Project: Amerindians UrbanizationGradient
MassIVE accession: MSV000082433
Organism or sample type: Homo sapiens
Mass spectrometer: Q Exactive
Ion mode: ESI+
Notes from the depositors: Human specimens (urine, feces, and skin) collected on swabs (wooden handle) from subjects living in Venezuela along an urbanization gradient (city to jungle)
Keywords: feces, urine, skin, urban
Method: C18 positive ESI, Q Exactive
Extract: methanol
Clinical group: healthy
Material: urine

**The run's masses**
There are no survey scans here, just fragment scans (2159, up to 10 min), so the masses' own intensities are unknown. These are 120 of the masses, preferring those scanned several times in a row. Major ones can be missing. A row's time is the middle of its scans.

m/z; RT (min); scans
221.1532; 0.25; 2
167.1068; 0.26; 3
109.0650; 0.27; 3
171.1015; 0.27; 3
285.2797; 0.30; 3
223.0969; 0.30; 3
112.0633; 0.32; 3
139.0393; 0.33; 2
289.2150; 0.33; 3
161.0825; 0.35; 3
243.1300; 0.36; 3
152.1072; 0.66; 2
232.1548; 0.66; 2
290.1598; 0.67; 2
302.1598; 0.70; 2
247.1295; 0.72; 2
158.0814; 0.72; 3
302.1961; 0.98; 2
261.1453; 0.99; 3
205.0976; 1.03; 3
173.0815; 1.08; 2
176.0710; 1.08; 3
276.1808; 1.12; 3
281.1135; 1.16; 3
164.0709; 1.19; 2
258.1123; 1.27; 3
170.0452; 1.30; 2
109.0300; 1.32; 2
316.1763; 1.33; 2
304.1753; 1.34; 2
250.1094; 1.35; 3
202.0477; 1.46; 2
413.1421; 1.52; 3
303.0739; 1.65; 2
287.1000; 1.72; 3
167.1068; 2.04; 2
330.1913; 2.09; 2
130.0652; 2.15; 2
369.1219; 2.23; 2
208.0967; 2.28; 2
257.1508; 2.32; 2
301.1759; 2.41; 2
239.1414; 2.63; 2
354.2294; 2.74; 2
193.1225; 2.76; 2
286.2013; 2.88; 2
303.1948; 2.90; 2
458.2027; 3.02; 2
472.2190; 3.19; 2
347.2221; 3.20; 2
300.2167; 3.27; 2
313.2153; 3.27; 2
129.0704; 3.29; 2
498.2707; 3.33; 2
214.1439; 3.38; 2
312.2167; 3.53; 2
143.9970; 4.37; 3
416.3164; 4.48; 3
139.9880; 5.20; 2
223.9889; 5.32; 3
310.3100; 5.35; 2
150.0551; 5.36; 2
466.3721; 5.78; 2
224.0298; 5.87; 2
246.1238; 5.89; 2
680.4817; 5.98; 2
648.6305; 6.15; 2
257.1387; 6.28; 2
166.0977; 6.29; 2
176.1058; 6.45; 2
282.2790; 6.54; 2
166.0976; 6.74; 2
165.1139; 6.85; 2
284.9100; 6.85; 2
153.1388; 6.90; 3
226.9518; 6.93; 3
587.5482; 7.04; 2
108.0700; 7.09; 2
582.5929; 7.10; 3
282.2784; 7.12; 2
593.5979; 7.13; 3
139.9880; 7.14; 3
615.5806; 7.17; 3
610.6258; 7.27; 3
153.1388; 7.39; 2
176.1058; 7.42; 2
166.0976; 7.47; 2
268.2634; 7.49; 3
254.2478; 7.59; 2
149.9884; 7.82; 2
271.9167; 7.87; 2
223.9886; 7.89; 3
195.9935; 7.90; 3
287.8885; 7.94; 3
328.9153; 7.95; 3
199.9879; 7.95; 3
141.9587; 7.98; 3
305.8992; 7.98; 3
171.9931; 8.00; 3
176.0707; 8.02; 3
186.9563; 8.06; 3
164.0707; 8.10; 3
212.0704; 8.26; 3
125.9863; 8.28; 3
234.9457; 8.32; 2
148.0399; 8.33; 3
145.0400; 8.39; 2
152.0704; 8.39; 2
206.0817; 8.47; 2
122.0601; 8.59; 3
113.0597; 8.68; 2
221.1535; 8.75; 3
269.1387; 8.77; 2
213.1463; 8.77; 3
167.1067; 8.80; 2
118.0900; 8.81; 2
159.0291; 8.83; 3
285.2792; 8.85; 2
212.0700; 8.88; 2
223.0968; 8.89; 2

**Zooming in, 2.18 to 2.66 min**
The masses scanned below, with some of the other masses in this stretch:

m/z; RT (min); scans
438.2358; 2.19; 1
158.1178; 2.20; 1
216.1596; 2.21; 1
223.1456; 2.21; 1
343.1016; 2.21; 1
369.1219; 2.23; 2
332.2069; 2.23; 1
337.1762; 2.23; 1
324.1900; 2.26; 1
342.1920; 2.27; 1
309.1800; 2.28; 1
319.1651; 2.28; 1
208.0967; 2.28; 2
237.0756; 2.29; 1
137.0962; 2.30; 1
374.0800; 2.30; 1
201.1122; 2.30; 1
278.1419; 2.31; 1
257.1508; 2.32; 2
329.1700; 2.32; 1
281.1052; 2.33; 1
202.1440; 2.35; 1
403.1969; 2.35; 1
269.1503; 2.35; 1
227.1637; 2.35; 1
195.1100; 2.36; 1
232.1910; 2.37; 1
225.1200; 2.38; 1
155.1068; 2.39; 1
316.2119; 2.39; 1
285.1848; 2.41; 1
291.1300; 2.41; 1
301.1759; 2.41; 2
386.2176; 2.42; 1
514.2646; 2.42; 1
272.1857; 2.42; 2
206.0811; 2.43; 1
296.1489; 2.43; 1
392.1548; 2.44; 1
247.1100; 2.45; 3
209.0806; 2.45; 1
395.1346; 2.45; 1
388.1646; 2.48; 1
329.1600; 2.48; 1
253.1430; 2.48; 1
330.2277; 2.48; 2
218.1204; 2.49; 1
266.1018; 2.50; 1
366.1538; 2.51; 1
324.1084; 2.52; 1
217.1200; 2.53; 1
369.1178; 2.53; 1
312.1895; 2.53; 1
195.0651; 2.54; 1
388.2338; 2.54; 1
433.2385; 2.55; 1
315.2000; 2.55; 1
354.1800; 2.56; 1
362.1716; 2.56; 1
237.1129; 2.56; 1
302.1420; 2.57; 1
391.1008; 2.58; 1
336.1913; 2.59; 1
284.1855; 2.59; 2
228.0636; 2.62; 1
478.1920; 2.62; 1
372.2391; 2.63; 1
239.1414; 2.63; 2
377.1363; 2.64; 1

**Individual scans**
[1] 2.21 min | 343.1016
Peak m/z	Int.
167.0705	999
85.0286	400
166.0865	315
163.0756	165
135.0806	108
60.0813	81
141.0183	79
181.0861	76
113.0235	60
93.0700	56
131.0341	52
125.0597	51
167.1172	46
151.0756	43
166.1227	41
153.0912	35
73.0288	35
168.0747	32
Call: C15H19O9+; most likely C15H18O9 as [M+H]+. No structure assigned.
Assigned peaks:
- m/z 85.0286 C4H5O2+
- m/z 93.0700 C7H9+
- m/z 113.0235 C5H5O3+
- m/z 125.0597 C7H9O2+
- m/z 131.0341 C5H7O4+
- m/z 135.0806 C9H11O+
- m/z 141.0183 C6H5O4+
- m/z 151.0756 C9H11O2+
- m/z 163.0756 C10H11O2+
- m/z 167.0705 C9H11O3+
- m/z 181.0861 C10H13O3+

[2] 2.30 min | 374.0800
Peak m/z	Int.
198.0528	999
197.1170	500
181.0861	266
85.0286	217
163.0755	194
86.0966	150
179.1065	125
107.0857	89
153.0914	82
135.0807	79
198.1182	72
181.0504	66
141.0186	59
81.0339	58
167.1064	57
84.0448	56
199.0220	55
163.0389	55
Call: Tentative formulas, best first: C17H16N3O5S+ 0.66. Top candidate: [M+H]+ of C17H15N3O5S. Assuming C17H16N3O5S+: assigned product ions: 199.0220 C12H7OS+, 181.0504 C9H9O4+, 163.0755 C10H11O2+, 163.0389 C9H7O3+, 141.0186 C6H5O4+, 135.0807 C9H11O+, 107.0857 C8H11+, 85.0286 C4H5O2+, 84.0448 C4H6NO+, 81.0339 C5H5O+.

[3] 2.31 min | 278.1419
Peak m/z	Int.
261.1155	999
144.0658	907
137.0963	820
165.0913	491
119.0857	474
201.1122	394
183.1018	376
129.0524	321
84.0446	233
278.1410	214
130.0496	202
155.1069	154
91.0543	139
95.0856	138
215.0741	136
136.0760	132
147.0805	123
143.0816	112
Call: Best ion formula, uncertain: C12H24NO4S+.
Assigned peaks:
- m/z 84.0446 C4H6NO+
- m/z 91.0543 C7H7+
- m/z 95.0856 C7H11+
- m/z 119.0857 C9H11+
- m/z 130.0496 C5H8NO3+
- m/z 136.0760 C8H10NO+
- m/z 137.0963 C9H13O+
- m/z 144.0658 C6H10NO3+
- m/z 147.0805 C10H11O+
- m/z 155.1069 C9H15O2+
- m/z 165.0913 C10H13O2+
- m/z 183.1018 C10H15O3+
- m/z 201.1122 C10H17O4+ (C2H7NS lost)
- m/z 215.0741 C10H15O3S+
- m/z 261.1155 C12H21O4S+ (NH3 lost)
- m/z 278.1410 C12H24NO4S+ (precursor)

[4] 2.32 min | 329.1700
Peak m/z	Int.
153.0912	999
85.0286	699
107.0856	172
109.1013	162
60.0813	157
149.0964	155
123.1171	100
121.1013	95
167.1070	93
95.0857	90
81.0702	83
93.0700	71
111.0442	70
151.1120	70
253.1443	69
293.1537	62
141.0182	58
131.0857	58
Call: Tentative formulas, best first: C15H25N2O6+ 0.24. Small ions: 131.0857 C10H11+, 123.1171 C9H15+, 121.1013 C9H13+, 109.1013 C8H13+, 107.0856 C8H11+, 95.0857 C7H11+, 93.0700 C7H9+, 85.0286 C4H5O2+, 81.0702 C6H9+, 60.0813 C3H10N+. Commonly read as 85.0286 (the acylcarnitine marker), though other structures fit.

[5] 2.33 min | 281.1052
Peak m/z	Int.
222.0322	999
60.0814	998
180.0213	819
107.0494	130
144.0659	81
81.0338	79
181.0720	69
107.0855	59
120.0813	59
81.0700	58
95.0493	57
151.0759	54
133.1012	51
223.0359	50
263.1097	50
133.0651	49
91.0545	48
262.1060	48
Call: C14H18ClN2O2+; most likely C14H18ClN2O2 as [M]+. No structure assigned.
Ranked candidates for C14H18ClN2O2 [M]+:
- C[N+](C)(C)C(Cc1c[nH]c2ccc(Cl)cc12)C(=O)O (in silico) 7%
- C[N+](C)(C)C(Cc1c[nH]c2c(Cl)cccc12)C(=O)O (in silico) 5%
- something else 88%
Assigned peaks:
- m/z 60.0814 C3H10N+
- m/z 81.0338 C5H5O+
- m/z 81.0700 C6H9+
- m/z 91.0545 C7H7+
- m/z 95.0493 C6H7O+
- m/z 107.0494 C7H7O+
- m/z 107.0855 C8H11+
- m/z 120.0813 C8H10N+
- m/z 133.0651 C9H9O+
- m/z 133.1012 C10H13+
- m/z 151.0759 C9H11O2+
- m/z 180.0213 C9H7ClNO+
- m/z 222.0322 C11H9ClNO2+ (C3H9N lost)

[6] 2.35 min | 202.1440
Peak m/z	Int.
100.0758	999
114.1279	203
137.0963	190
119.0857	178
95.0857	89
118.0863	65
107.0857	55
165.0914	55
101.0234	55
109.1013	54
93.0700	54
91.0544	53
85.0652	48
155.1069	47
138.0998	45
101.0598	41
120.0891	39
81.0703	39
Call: C10H20NO3+; most likely C10H19NO3 as [M+H]+. No structure assigned.
Assigned peaks:
- m/z 85.0652 C5H9O+
- m/z 91.0544 C7H7+
- m/z 93.0700 C7H9+
- m/z 95.0857 C7H11+
- m/z 100.0758 C5H10NO+
- m/z 101.0234 C4H5O3+
- m/z 101.0598 C5H9O2+
- m/z 107.0857 C8H11+
- m/z 109.1013 C8H13+ (C2H7NO3 lost)
- m/z 114.1279 C7H16N+ (C3H4O3 lost)
- m/z 118.0863 C5H12NO2+ (C5H8O lost)
- m/z 119.0857 C9H11+
- m/z 137.0963 C9H13O+
- m/z 155.1069 C9H15O2+ (CH5NO lost)

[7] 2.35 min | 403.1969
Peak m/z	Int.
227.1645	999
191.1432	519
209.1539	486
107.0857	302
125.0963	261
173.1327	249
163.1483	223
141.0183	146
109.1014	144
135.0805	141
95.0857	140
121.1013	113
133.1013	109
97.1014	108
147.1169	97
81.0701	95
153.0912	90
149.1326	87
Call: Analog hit: icariside B5 | CC1=CC(=O)CC(C)(C)C1(O)CCC(C)OC1OC(CO)C(O)C(O)C1O | [M+H]+ | delta +13.9793 | +O -H2. Likely C19H30O9, observed as [M+H]+. The scaffold is a hypothesis.
Assigned peaks:
- m/z 81.0701 C6H9+
- m/z 95.0857 C7H11+
- m/z 97.1014 C7H13+
- m/z 107.0857 C8H11+
- m/z 109.1014 C8H13+
- m/z 121.1013 C9H13+
- m/z 125.0963 C8H13O+
- m/z 133.1013 C10H13+
- m/z 135.0805 C9H11O+
- m/z 147.1169 C11H15+
- m/z 149.1326 C11H17+
- m/z 153.0912 C9H13O2+
- m/z 163.1483 C12H19+
- m/z 173.1327 C13H17+
- m/z 191.1432 C13H19O+
- m/z 209.1539 C13H21O2+
- m/z 227.1645 C13H23O3+

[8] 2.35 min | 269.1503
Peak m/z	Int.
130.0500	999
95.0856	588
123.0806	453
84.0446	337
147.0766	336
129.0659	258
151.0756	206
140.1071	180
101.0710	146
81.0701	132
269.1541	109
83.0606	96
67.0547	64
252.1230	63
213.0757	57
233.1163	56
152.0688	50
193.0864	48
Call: C13H21N2O4+; most likely C13H20N2O4 as [M+H]+. No structure assigned.
Assigned peaks:
- m/z 67.0547 C5H7+
- m/z 81.0701 C6H9+
- m/z 83.0606 C4H7N2+
- m/z 84.0446 C4H6NO+
- m/z 95.0856 C7H11+
- m/z 101.0710 C4H9N2O+
- m/z 123.0806 C8H11O+
- m/z 129.0659 C5H9N2O2+
- m/z 130.0500 C5H8NO3+
- m/z 140.1071 C8H14NO+
- m/z 147.0766 C5H11N2O3+
- m/z 151.0756 C9H11O2+
- m/z 193.0864 C11H13O3+ (C2H8N2O lost)
- m/z 252.1230 C13H18NO4+ (NH3 lost)

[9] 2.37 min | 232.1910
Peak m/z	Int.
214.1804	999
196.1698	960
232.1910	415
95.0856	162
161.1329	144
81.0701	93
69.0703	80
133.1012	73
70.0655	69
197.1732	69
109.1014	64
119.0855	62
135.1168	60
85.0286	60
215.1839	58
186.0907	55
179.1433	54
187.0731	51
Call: C12H26NO3+; most likely C12H25NO3 as [M+H]+. No structure assigned.
Assigned peaks:
- m/z 69.0703 C5H9+
- m/z 70.0655 C4H8N+
- m/z 81.0701 C6H9+
- m/z 85.0286 C4H5O2+
- m/z 95.0856 C7H11+
- m/z 109.1014 C8H13+
- m/z 119.0855 C9H11+
- m/z 133.1012 C10H13+
- m/z 135.1168 C10H15+
- m/z 161.1329 C12H17+
- m/z 179.1433 C12H19O+ (2 H2O + NH3 lost)
- m/z 196.1698 C12H22NO+ (2 H2O lost)
- m/z 214.1804 C12H24NO2+ (H2O lost)
- m/z 232.1910 C12H26NO3+ (precursor)

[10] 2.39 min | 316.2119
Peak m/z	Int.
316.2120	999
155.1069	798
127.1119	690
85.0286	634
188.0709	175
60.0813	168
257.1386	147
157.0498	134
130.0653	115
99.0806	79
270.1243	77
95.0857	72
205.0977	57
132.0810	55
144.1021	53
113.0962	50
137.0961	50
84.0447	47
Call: acylcarnitine; CAR 9:1;O; C16H29NO5; [M+H]+. The places of the oxygens and of any double bond are not determined.
Assigned peaks:
- m/z 60.0813 C3H10N+
- m/z 84.0447 C4H6NO+
- m/z 85.0286 C4H5O2+
- m/z 95.0857 C7H11+
- m/z 99.0806 C6H11O+
- m/z 113.0962 C7H13O+
- m/z 127.1119 C8H15O+
- m/z 130.0653 C9H8N+
- m/z 132.0810 C9H10N+
- m/z 137.0961 C9H13O+
- m/z 144.1021 C7H14NO2+
- m/z 155.1069 C9H15O2+
- m/z 157.0498 C7H9O4+
- m/z 257.1386 C13H21O5+ (C3H9N lost)
- m/z 316.2120 C16H30NO5+ (precursor)

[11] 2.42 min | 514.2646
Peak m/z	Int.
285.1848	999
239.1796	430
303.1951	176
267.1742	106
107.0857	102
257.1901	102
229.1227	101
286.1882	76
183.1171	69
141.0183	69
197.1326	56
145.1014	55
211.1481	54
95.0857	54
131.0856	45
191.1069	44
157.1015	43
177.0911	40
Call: C25H40NO10+; most likely C25H36O10 as [M+NH4]+. No structure assigned.
Assigned peaks:
- m/z 95.0857 C7H11+
- m/z 107.0857 C8H11+
- m/z 131.0856 C10H11+
- m/z 141.0183 C6H5O4+
- m/z 145.1014 C11H13+
- m/z 157.1015 C12H13+
- m/z 183.1171 C14H15+
- m/z 191.1069 C12H15O2+
- m/z 197.1326 C15H17+
- m/z 211.1481 C16H19+
- m/z 229.1227 C15H17O2+
- m/z 239.1796 C18H23+
- m/z 257.1901 C18H25O+
- m/z 267.1742 C19H23O+
- m/z 285.1848 C19H25O2+
- m/z 303.1951 C19H27O3+

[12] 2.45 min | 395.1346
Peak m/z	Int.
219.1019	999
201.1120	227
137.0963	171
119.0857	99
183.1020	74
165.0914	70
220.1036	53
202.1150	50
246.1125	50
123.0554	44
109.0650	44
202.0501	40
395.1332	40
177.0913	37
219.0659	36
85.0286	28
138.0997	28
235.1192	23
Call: Best ion formula, uncertain: C19H23O9+.
Assigned peaks:
- m/z 109.0650 C7H9O+
- m/z 119.0857 C9H11+
- m/z 137.0963 C9H13O+
- m/z 165.0914 C10H13O2+
- m/z 183.1020 C10H15O3+
- m/z 201.1120 C10H17O4+
- m/z 219.1019 C13H15O3+
- m/z 395.1332 C19H23O9+ (precursor)

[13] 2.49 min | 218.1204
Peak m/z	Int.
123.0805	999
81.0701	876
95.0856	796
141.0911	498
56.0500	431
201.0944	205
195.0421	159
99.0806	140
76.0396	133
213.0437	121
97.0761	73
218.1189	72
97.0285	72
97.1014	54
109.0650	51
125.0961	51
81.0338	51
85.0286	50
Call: Best ion formula, uncertain: C10H20NO2S+.
Assigned peaks:
- m/z 56.0500 C3H6N+
- m/z 76.0396 C2H6NO2+
- m/z 81.0338 C5H5O+
- m/z 81.0701 C6H9+
- m/z 85.0286 C4H5O2+
- m/z 95.0856 C7H11+
- m/z 97.0285 C5H5O2+
- m/z 97.1014 C7H13+
- m/z 99.0806 C6H11O+
- m/z 109.0650 C7H9O+
- m/z 123.0805 C8H11O+
- m/z 125.0961 C8H13O+ (C2H7NOS lost)
- m/z 141.0911 C8H13O2+ (C2H7NS lost)
- m/z 201.0944 C10H17O2S+ (NH3 lost)
- m/z 218.1189 C10H20NO2S+ (precursor)

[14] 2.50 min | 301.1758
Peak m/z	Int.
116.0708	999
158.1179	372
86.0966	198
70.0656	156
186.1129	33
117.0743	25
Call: C14H25N2O5+; most likely C14H24N2O5 as [M+H]+. No structure assigned.
Ranked candidates for C14H24N2O5 [M+H]+:
- CCC(C)C(NC(=O)C(C)O)C(=O)N1CCCC1C(=O)O (in silico) 14%
- something else 86%
Assigned peaks:
- m/z 70.0656 C4H8N+
- m/z 86.0966 C5H12N+
- m/z 116.0708 C5H10NO2+
- m/z 158.1179 C8H16NO2+

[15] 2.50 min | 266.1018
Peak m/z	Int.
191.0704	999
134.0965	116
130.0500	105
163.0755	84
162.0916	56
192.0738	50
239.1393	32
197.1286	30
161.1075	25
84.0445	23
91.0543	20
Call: Best ion formula, uncertain: C13H16NO5+.
Assigned peaks:
- m/z 130.0500 C5H8NO3+
- m/z 134.0965 C9H12N+
- m/z 162.0916 C10H12NO+
- m/z 163.0755 C10H11O2+
- m/z 191.0704 C11H11O3+ (C2H5NO2 lost)

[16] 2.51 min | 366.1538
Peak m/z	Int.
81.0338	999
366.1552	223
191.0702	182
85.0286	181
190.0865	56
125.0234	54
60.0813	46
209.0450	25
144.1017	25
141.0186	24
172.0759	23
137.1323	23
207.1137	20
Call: Ion formula C18H24NO7+; adduct and structure open.
Assigned peaks:
- m/z 60.0813 C3H10N+
- m/z 81.0338 C5H5O+
- m/z 85.0286 C4H5O2+
- m/z 125.0234 C6H5O3+
- m/z 190.0865 C11H12NO2+
- m/z 191.0702 C11H11O3+
- m/z 366.1552 C18H24NO7+ (precursor)

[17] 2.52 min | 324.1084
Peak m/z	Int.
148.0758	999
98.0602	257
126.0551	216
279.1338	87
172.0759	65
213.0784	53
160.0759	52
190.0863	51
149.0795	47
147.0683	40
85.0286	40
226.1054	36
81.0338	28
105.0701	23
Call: C15H18NO7+; most likely C15H17NO7 as [M+H]+. No structure assigned.
Ranked candidates for C15H17NO7 [M+H]+:
- Cn1cc(OC2OC(C(=O)O)C(O)C(O)C2O)c2ccccc21 10%
- something else 90%
Assigned peaks:
- m/z 85.0286 C4H5O2+
- m/z 98.0602 C5H8NO+
- m/z 126.0551 C6H8NO2+
- m/z 148.0758 C9H10NO+
- m/z 160.0759 C10H10NO+
- m/z 172.0759 C11H10NO+
- m/z 190.0863 C11H12NO2+

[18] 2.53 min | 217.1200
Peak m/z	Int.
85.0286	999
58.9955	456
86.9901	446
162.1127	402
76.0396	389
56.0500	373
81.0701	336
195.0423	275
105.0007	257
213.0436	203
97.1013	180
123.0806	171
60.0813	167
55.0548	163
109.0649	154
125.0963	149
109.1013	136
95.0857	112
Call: Ion formula C12H18NaO2+; adduct and structure open. Another ion of the same compound would help confirm this. Much of the strong signal is not assigned to this ion.

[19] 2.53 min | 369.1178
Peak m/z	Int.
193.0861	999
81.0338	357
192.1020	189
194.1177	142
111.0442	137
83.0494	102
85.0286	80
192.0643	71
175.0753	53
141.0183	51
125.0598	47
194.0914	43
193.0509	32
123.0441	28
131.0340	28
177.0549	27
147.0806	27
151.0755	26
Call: C17H21O9+; most likely C17H20O9 as [M+H]+. No structure assigned.
Assigned peaks:
- m/z 81.0338 C5H5O+
- m/z 83.0494 C5H7O+
- m/z 85.0286 C4H5O2+
- m/z 111.0442 C6H7O2+
- m/z 125.0598 C7H9O2+
- m/z 141.0183 C6H5O4+
- m/z 175.0753 C11H11O2+
- m/z 193.0861 C11H13O3+

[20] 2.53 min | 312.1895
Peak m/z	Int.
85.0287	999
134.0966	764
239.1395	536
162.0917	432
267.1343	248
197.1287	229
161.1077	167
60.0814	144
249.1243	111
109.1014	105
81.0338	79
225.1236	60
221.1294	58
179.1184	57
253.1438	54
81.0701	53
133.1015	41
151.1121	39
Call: Small ions: 109.1014 C8H13+, 85.0287 C4H5O2+, 81.0701 C6H9+, 81.0338 C5H5O+, 60.0814 C3H10N+. Commonly read as 85.0287 (the acylcarnitine marker), though other structures fit.

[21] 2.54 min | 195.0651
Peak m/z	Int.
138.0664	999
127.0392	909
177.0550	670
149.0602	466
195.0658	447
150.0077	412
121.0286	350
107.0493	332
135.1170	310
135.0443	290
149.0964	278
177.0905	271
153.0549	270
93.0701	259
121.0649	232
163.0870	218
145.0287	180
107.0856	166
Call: Ion formula C10H11O4+; adduct and structure open.
Ranked candidates for C10H10O4 [M+H]+:
- Pyrenolide A, CC1OC(=O)C=CC(=O)C=CC2OC12 4%
- Citreopyrone B, COc1cc(=O)oc(C=CC=O)c1C 3%
- Udagawanone B, CC=Cc1oc(=O)c(C=O)c(O)c1C 3%
- something else 90%
Assigned peaks:
- m/z 93.0701 C7H9+
- m/z 107.0493 C7H7O+ (C3H4O3 lost)
- m/z 107.0856 C8H11+ (C2O4 lost)
- m/z 121.0286 C7H5O2+ (C3H6O2 lost)
- m/z 121.0649 C8H9O+ (C2H2O3 lost)
- m/z 127.0392 C6H7O3+ (C4H4O lost)
- m/z 135.0443 C8H7O2+ (C2H4O2 lost)
- m/z 145.0287 C9H5O2+
- m/z 149.0602 C9H9O2+ (CH2O2 lost)
- m/z 153.0549 C8H9O3+ (C2H2O lost)
- m/z 177.0550 C10H9O3+ (H2O lost)
- m/z 195.0658 C10H11O4+ (precursor)

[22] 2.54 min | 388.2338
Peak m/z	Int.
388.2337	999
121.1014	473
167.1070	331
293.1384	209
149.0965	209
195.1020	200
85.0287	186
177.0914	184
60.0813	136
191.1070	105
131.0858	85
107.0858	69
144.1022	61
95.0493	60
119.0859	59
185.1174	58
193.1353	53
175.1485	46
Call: A weak lead: CAR 12:2;O3, C19H33NO7, [M+H]+.
Assigned peaks:
- m/z 60.0813 C3H10N+
- m/z 85.0287 C4H5O2+
- m/z 95.0493 C6H7O+
- m/z 107.0858 C8H11+
- m/z 119.0859 C9H11+
- m/z 121.1014 C9H13+
- m/z 131.0858 C10H11+
- m/z 144.1022 C7H14NO2+
- m/z 149.0965 C10H13O+
- m/z 167.1070 C10H15O2+
- m/z 175.1485 C13H19+
- m/z 177.0914 C11H13O2+
- m/z 185.1174 C10H17O3+
- m/z 191.1070 C12H15O2+
- m/z 195.1020 C11H15O3+
- m/z 293.1384 C16H21O5+
- m/z 388.2337 C19H34NO7+ (precursor)

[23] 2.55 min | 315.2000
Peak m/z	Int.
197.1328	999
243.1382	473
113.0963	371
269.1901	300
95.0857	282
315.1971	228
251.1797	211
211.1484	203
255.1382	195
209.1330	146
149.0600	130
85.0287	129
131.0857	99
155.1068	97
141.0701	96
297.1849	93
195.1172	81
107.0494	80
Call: Small ions: 95.0857 C7H11+, 85.0287 C4H5O2+.

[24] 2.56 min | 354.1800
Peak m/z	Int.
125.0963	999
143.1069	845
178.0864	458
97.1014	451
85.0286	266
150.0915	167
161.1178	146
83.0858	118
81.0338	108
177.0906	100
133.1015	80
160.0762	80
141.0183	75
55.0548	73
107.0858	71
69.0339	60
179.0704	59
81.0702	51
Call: Small ions: 161.1178 C8H17O3+, 133.1015 C10H13+, 107.0858 C8H11+, 97.1014 C7H13+, 85.0286 C4H5O2+, 83.0858 C6H11+, 81.0702 C6H9+, 81.0338 C5H5O+, 69.0339 C4H5O+, 55.0548 C4H7+.

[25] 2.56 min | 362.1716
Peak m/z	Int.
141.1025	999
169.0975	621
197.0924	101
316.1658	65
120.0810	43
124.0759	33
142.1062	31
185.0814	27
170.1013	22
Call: C18H24N3O5+; most likely C18H23N3O5 as [M+H]+. No structure assigned.
Ranked candidates for C18H23N3O5 [M+H]+:
- CC(C)C1N=C(O)C(CC(=O)NC(Cc2ccccc2)C(=O)O)N=C1O (in silico) 14%
- something else 86%
Assigned peaks:
- m/z 120.0810 C8H10N+
- m/z 141.1025 C7H13N2O+
- m/z 169.0975 C8H13N2O2+
- m/z 197.0924 C9H13N2O3+
- m/z 316.1658 C17H22N3O3+ (CH2O2 lost)

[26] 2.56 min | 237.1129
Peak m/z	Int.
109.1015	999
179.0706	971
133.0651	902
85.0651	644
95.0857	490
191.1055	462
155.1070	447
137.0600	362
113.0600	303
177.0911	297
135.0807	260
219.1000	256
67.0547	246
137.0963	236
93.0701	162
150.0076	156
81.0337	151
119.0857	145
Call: C13H17O4+; most likely C13H16O4 as [M+H]+. No structure assigned.
Assigned peaks:
- m/z 67.0547 C5H7+
- m/z 81.0337 C5H5O+
- m/z 85.0651 C5H9O+
- m/z 93.0701 C7H9+
- m/z 95.0857 C7H11+
- m/z 109.1015 C8H13+
- m/z 113.0600 C6H9O2+
- m/z 119.0857 C9H11+
- m/z 133.0651 C9H9O+
- m/z 135.0807 C9H11O+
- m/z 137.0600 C8H9O2+
- m/z 137.0963 C9H13O+
- m/z 155.1070 C9H15O2+ (C4H2O2 lost)
- m/z 177.0911 C11H13O2+ (C2H4O2 lost)
- m/z 179.0706 C10H11O3+ (C3H6O lost)

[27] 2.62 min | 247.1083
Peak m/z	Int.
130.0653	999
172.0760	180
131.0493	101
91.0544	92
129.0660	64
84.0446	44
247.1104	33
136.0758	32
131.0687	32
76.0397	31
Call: C13H15N2O3+; most likely C13H14N2O3 as [M+H]+. No structure assigned.
Assigned peaks:
- m/z 84.0446 C4H6NO+
- m/z 91.0544 C7H7+
- m/z 129.0660 C5H9N2O2+
- m/z 130.0653 C9H8N+
- m/z 131.0493 C9H7O+
- m/z 172.0760 C11H10NO+ (C2H5NO2 lost)
- m/z 247.1104 C13H15N2O3+ (precursor)

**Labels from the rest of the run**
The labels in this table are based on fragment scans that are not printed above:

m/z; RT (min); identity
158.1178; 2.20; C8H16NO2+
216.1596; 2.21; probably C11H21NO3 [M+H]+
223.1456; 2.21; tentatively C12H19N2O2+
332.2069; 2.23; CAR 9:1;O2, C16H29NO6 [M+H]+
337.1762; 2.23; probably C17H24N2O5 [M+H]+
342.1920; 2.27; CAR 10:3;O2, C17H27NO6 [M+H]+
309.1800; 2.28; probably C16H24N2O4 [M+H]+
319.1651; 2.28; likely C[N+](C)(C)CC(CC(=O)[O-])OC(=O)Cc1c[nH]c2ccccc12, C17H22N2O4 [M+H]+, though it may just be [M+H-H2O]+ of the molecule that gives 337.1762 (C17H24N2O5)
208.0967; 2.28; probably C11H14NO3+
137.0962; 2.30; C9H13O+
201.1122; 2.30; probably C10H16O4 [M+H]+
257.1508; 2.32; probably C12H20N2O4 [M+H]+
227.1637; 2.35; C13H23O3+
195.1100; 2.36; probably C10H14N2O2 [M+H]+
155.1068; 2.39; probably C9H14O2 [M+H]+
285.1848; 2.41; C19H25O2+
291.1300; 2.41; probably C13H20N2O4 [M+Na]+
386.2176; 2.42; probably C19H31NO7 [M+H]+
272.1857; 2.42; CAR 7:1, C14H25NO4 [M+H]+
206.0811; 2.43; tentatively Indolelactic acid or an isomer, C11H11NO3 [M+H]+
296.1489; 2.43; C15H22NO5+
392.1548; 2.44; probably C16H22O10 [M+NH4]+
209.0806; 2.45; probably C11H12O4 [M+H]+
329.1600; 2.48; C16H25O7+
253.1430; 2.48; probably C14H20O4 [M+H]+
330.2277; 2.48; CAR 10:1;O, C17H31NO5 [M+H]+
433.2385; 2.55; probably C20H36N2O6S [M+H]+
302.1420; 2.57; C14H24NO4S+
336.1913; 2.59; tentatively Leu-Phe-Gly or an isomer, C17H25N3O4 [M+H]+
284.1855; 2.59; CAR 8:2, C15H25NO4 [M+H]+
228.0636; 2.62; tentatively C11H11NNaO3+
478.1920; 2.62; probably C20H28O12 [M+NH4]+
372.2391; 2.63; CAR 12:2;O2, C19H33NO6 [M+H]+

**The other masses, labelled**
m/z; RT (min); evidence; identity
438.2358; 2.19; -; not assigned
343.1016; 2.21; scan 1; probably C15H18O9 [M+H]+
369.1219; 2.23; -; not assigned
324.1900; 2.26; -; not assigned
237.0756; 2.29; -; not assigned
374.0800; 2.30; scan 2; not assigned
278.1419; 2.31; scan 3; tentatively C12H24NO4S+
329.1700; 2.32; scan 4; not assigned
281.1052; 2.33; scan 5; probably C14H18ClN2O2 [M]+
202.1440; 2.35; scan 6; probably C10H19NO3 [M+H]+
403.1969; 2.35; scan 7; probably C19H30O9 [M+H]+
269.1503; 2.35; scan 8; probably C13H20N2O4 [M+H]+
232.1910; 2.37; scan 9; probably C12H25NO3 [M+H]+
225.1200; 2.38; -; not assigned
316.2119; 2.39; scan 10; CAR 9:1;O, C16H29NO5 [M+H]+
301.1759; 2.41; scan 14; probably C14H24N2O5 [M+H]+
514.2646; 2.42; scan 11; probably C25H36O10 [M+NH4]+
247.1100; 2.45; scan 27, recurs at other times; probably C13H14N2O3 [M+H]+ (perhaps background, or a peak's tail)
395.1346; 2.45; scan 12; tentatively C19H23O9+
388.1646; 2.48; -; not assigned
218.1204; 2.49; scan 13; tentatively C10H20NO2S+
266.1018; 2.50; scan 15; tentatively C13H16NO5+
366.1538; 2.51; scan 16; C18H24NO7+
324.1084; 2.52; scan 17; probably C15H17NO7 [M+H]+
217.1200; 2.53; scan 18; probably C12H18NaO2+ (the spectrum may be mixed)
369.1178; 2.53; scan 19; probably C17H20O9 [M+H]+
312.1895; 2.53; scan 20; not assigned
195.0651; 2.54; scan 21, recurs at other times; C10H11O4+ (perhaps background, or a peak's tail)
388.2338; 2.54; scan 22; tentatively CAR 12:2;O3, C19H33NO7 [M+H]+
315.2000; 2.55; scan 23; not assigned
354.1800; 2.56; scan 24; not assigned
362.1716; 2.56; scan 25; probably C18H23N3O5 [M+H]+
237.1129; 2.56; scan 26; probably C13H16O4 [M+H]+
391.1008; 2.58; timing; probably [M+Na]+ of the molecule that gives 369.1178 (C17H20O9)
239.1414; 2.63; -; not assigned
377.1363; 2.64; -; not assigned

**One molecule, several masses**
- At 2.53 min, 2 masses probably come from one molecule, C17H20O9: 369.1178 [M+H]+ and 391.1008 [M+Na]+.